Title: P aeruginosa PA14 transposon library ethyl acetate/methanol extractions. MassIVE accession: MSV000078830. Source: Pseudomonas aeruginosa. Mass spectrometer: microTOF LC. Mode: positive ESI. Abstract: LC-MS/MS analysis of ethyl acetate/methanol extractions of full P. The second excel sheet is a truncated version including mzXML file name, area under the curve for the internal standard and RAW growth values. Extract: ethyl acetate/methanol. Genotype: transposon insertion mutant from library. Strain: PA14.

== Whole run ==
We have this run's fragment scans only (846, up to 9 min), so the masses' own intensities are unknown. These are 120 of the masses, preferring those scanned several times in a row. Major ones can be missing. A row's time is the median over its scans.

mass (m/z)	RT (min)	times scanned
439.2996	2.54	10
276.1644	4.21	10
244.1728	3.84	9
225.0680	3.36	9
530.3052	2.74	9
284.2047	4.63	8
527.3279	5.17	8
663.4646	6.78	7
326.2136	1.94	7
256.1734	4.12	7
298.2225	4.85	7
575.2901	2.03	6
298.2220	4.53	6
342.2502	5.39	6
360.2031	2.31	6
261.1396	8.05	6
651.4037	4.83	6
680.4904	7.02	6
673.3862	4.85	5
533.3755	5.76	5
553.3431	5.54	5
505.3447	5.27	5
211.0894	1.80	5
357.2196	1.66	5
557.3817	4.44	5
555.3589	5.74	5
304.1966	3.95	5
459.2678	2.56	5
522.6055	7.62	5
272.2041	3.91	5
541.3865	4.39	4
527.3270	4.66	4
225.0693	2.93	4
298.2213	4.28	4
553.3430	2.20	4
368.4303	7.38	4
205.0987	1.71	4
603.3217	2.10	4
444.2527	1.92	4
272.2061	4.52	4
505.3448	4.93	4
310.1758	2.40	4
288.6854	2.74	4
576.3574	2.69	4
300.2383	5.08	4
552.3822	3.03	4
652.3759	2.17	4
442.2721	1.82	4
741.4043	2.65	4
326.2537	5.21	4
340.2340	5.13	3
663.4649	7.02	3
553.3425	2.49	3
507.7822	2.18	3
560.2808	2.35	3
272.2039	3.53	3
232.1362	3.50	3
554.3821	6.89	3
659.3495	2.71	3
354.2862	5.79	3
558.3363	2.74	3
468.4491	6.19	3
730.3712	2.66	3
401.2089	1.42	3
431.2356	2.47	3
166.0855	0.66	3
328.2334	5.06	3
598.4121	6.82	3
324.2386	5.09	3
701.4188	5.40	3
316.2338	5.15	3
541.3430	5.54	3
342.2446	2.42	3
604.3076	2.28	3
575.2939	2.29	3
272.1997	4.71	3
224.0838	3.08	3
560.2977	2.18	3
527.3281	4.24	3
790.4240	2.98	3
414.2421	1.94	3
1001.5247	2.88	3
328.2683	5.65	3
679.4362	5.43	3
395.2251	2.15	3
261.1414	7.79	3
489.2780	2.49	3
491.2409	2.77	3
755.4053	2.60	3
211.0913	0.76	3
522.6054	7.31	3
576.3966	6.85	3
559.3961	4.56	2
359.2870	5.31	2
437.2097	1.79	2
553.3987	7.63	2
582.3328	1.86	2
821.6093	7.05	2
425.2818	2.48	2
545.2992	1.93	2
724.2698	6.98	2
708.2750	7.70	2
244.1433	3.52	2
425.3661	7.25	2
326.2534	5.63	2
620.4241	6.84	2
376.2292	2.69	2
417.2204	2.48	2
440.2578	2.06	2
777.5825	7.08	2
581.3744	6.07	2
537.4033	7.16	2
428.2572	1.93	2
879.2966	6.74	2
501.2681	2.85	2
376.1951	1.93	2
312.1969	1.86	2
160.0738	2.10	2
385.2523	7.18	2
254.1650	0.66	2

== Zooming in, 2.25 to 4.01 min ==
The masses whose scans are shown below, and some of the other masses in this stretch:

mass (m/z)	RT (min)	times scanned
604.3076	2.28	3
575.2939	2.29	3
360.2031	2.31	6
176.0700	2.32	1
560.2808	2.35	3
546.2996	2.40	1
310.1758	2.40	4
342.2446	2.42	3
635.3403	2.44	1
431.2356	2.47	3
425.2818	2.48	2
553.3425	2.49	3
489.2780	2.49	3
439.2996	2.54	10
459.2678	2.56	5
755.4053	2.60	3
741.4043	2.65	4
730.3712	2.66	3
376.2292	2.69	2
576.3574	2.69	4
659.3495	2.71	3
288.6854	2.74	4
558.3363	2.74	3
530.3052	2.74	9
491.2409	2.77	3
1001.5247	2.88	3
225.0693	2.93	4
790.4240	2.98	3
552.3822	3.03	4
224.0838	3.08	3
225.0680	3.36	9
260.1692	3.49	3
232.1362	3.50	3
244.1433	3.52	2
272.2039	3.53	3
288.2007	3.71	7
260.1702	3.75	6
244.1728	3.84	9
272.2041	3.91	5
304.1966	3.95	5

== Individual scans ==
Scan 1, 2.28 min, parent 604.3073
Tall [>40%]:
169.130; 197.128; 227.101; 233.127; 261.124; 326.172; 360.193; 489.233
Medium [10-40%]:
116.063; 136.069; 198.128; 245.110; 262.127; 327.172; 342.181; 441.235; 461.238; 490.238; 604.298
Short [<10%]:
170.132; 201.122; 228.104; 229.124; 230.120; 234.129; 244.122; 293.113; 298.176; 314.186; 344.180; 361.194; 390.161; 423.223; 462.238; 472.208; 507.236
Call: Likely beta-casochemotide-1, CC(C)C(NC(=O)C1CCCN1C(=O)C(N)Cc1ccc(O)cc1)C(=O)NC(CCC(=O)O)C(=O)N1CCCC1C(=O)O or a close isomer (C29H41N5O9, [M+H]+). Confidence 0.72.
Peak formulas, by exact mass: 197.128 C10H17N2O2+; 229.124 C15H17O2+; 230.120 C14H16NO2+; 233.127 C13H17N2O2+; 244.122 C12H14N5O+; 261.124 C14H17N2O3+; 293.113 C14H17N2O5+; 298.176 C14H24N3O4+; 314.186 C18H24N3O2+; 489.233 C24H33N4O7+; 507.236 C25H35N2O9+ (loss of C4H7N3); 604.298 C29H42N5O9+ precursor

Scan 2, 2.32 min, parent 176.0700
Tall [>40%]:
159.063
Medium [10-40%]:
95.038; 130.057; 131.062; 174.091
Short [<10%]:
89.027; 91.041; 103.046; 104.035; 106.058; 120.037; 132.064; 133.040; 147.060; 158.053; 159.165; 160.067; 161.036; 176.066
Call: Tentative composition C10H10NO2+. A better scan would help confirm this. Much of the strong signal is not assigned to this ion.

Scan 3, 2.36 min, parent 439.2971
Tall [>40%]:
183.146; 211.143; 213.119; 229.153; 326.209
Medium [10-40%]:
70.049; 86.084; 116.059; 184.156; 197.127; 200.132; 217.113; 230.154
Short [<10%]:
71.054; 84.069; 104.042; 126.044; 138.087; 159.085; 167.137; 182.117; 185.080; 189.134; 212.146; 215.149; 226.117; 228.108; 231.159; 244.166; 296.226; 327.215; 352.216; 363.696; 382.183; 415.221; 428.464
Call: C22H39N4O5+; most likely C22H38N4O5 as [M+H]+. No structure assigned. A better scan would help confirm this. Confidence 0.80.
Candidates for C22H38N4O5 [M+H]+, with the chance of each: 0.05 CCC(C)C(N)C(=O)N1CCCC1C(=O)NC(CC(C)C)C(=O)N1CCCC1C(=O)O (in silico); 0.04 CC(C)CC(N)C(=O)N1CCCC1C(=O)NC(CC(C)C)C(=O)N1CCCC1C(=O)O (in silico); 0.03 CCC(C)C(NC(=O)C1CCCN1C(=O)C(N)CC(C)C)C(=O)N1CCCC1C(=O)O (in silico); 0.88 not listed
Peak formulas, by exact mass: 138.087 C3H12N3O3+; 182.117 C10H16NO2+; 185.080 C9H13O4+; 189.134 C7H17N4O2+; 197.127 C10H17N2O2+; 211.143 C11H19N2O2+; 213.119 C5H17N4O5+; 215.149 C9H19N4O2+; 226.117 C10H16N3O3+; 229.153 C11H21N2O3+; 230.154 C15H20NO+; 244.166 C11H22N3O3+

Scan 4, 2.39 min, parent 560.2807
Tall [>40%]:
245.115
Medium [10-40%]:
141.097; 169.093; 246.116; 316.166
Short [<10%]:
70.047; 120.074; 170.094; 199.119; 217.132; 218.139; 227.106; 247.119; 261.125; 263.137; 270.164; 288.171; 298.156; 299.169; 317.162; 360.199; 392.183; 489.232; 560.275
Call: Likely CC(N)C(=O)N1CCCC1C(=O)NC(Cc1ccccc1)C(=O)N1CCCC1C(=O)NC(CCC(=O)O)C(=O)O or a close isomer (C27H37N5O8, [M+H]+). Confidence 0.75.
Peak formulas, by exact mass: 316.166 C17H22N3O3+; 560.275 C27H38N5O8+ precursor

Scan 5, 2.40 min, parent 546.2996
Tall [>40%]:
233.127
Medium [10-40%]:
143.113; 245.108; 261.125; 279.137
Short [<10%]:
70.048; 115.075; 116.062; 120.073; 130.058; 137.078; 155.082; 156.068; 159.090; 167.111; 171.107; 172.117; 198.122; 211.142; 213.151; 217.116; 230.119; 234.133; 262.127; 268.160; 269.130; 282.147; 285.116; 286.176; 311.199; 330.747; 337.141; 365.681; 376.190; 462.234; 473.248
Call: Tentative composition C27H40N5O7+. A better scan would help confirm this. Confidence 0.69.
Candidates for C27H39N5O7 [M+H]+, with the chance of each: 0.39 CC(N)C(=O)NC(C(=O)N1CCCC1C(=O)NC(Cc1ccc(O)cc1)C(=O)N1CCCC1C(=O)O)C(C)C; 0.61 not listed
Peak formulas, by exact mass: 115.075 C6H11O2+; 155.082 C7H11N2O2+; 159.090 C10H11N2+; 198.122 C9H16N3O2+; 211.142 C6H19N4O4+; 230.119 C14H16NO2+; 233.127 C13H17N2O2+; 268.160 C8H22N5O5+; 286.176 C13H24N3O4+

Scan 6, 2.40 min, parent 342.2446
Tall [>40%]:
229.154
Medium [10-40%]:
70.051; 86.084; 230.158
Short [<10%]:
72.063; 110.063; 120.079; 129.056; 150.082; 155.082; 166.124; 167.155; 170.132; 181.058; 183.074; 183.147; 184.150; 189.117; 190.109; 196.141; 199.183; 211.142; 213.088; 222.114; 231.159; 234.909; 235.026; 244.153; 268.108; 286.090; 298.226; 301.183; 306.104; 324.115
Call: Tentative composition C22H32NO2+. A better scan would help confirm this. Much of the strong signal is not assigned to this ion.

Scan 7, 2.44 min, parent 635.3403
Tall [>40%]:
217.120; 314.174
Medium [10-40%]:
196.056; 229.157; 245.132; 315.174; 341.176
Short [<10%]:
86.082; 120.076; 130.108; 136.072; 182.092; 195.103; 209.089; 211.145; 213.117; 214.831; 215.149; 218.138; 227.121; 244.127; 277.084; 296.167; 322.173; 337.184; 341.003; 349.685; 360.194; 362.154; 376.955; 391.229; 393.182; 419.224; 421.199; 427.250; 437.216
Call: Tentative composition C30H47N6O9+. A better scan would help confirm this. Confidence 0.70.
Peak formulas, by exact mass: 120.076 C3H10N3O2+; 136.072 C3H10N3O3+; 182.092 C8H12N3O2+; 195.103 C11H15O3+; 196.056 C4H10N3O6+; 209.089 C5H13N4O5+; 211.145 C11H19N2O2+; 215.149 C9H19N4O2+; 245.132 C19H17+; 362.154 C14H24N3O8+; 393.182 C16H29N2O9+; 421.199 C21H29N2O7+

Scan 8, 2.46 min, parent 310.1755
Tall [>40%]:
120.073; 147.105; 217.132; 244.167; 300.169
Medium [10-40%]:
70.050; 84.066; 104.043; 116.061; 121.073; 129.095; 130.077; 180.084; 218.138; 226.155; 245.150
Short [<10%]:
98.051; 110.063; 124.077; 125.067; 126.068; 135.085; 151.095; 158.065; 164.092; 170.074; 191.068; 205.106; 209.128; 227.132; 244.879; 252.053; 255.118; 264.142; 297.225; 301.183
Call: Tentative composition C19H21FN3+. A better scan would help confirm this. Much of the strong signal is not assigned to this ion.

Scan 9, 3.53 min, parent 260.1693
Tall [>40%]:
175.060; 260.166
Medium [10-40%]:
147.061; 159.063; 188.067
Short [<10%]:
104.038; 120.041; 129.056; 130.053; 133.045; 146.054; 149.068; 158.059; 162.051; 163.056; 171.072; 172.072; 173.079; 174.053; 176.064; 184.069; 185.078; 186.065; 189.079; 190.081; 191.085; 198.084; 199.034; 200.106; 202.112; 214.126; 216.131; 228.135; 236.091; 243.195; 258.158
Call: Reads as calcium adduct ion (CaC15H26N+). A better scan would help confirm this. Confidence 0.60.

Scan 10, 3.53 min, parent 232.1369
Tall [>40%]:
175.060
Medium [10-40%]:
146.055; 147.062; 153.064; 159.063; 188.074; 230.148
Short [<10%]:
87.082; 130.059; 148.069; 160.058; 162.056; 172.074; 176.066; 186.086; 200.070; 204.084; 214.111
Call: Reads as calcium adduct ion (CaC13H22N+). A better scan would help confirm this. Confidence 0.68.

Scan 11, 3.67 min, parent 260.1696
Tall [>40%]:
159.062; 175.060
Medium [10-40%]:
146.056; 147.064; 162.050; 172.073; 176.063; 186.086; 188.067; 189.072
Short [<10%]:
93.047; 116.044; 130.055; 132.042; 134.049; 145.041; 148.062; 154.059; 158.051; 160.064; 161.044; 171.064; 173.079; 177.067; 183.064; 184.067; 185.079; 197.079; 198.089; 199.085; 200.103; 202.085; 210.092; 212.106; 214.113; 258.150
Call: Reads as calcium adduct ion (CaC15H26N+). A better scan would help confirm this. Confidence 0.68.

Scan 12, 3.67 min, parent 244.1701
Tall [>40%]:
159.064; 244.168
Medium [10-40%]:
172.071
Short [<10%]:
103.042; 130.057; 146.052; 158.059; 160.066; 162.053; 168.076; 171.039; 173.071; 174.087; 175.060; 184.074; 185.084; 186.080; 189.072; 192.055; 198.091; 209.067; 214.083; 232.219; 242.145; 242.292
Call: Composition C16H22NO+; not identified further.

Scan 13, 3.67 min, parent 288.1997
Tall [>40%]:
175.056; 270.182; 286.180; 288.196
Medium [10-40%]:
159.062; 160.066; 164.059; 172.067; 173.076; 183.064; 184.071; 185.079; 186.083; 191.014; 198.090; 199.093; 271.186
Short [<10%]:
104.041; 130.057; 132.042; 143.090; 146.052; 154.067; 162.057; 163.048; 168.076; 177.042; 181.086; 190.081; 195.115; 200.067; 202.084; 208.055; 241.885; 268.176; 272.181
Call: Tentative composition C18H26NO2+. A better scan would help confirm this. Much of the strong signal is not assigned to this ion.

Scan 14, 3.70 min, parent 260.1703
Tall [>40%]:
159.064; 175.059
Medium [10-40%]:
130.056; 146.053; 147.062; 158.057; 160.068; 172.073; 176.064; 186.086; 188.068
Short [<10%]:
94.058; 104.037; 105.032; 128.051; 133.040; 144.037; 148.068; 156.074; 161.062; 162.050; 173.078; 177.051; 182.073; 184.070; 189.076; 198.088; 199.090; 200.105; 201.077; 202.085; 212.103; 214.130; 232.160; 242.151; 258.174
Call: Reads as calcium adduct ion (CaC15H26N+). A better scan would help confirm this. Confidence 0.71.

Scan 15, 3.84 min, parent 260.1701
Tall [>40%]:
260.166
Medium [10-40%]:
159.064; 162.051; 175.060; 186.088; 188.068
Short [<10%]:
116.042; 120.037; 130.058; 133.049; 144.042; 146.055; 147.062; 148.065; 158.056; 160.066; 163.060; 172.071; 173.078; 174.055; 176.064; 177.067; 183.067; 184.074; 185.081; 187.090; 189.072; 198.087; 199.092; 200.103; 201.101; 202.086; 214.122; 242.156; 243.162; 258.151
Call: Reads as calcium adduct ion (CaC15H26N+). Confidence 0.70.

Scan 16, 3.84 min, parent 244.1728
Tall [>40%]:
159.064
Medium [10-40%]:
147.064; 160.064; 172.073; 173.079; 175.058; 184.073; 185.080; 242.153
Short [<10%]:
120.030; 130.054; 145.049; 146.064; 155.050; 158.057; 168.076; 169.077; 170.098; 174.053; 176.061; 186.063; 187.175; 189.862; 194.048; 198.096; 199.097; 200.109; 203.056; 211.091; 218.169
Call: Tentative composition C16H22NO+. A better scan would help confirm this.

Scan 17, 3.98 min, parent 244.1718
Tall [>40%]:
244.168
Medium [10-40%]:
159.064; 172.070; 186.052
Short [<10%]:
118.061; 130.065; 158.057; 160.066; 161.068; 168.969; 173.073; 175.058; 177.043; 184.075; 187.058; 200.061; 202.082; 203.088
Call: Tentative composition C16H22NO+. A better scan would help confirm this.

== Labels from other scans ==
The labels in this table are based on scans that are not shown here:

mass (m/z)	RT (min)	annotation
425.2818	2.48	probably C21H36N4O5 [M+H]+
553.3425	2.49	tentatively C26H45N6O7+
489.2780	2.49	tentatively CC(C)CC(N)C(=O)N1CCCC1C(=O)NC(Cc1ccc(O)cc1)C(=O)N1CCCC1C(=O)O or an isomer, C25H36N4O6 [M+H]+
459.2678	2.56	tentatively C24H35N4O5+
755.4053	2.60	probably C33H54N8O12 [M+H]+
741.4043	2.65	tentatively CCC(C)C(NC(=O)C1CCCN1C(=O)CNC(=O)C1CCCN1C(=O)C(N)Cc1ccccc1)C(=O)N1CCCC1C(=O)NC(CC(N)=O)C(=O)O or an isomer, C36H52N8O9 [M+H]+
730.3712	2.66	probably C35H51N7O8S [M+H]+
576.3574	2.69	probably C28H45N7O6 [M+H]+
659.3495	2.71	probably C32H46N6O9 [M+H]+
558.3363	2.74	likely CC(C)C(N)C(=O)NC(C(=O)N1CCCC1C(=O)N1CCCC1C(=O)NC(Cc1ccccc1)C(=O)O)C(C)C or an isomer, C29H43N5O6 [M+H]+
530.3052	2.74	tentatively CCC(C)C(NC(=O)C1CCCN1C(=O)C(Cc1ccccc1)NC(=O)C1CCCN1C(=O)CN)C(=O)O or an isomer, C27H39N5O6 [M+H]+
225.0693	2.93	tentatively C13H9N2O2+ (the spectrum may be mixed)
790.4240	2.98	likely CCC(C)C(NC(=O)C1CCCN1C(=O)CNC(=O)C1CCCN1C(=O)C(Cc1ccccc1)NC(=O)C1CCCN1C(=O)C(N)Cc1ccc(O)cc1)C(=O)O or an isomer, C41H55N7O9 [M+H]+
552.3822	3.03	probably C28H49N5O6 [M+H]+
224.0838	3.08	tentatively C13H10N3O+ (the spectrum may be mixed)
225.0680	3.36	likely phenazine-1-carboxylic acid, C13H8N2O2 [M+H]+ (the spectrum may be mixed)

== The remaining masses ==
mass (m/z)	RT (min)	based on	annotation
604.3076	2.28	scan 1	likely beta-casochemotide-1 or an isomer, C29H41N5O9 [M+H]+
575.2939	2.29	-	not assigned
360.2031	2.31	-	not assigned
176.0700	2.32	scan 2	tentatively C10H10NO2+ (the spectrum may be mixed)
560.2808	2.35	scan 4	likely CC(N)C(=O)N1CCCC1C(=O)NC(Cc1ccccc1)C(=O)N1CCCC1C(=O)NC(CCC(=O)O)C(=O)O or an isomer, C27H37N5O8 [M+H]+
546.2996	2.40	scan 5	tentatively C27H40N5O7+
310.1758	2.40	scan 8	tentatively C19H21FN3+ (the spectrum may be mixed)
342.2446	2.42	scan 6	tentatively C22H32NO2+ (the spectrum may be mixed)
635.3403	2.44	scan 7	tentatively C30H47N6O9+
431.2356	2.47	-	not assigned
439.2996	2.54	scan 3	probably C22H38N4O5 [M+H]+
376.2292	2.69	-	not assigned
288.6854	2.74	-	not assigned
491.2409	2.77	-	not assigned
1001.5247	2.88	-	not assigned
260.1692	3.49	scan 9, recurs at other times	probably a calcium adduct ion (perhaps background, or a peak's tail)
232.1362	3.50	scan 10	probably a calcium adduct ion
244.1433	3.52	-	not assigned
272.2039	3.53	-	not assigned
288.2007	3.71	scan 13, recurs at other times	tentatively C18H26NO2+ (the spectrum may be mixed) (perhaps background, or a peak's tail)
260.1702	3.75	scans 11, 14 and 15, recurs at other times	probably a calcium adduct ion (perhaps background, or a peak's tail)
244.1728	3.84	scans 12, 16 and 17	probably C16H22NO+
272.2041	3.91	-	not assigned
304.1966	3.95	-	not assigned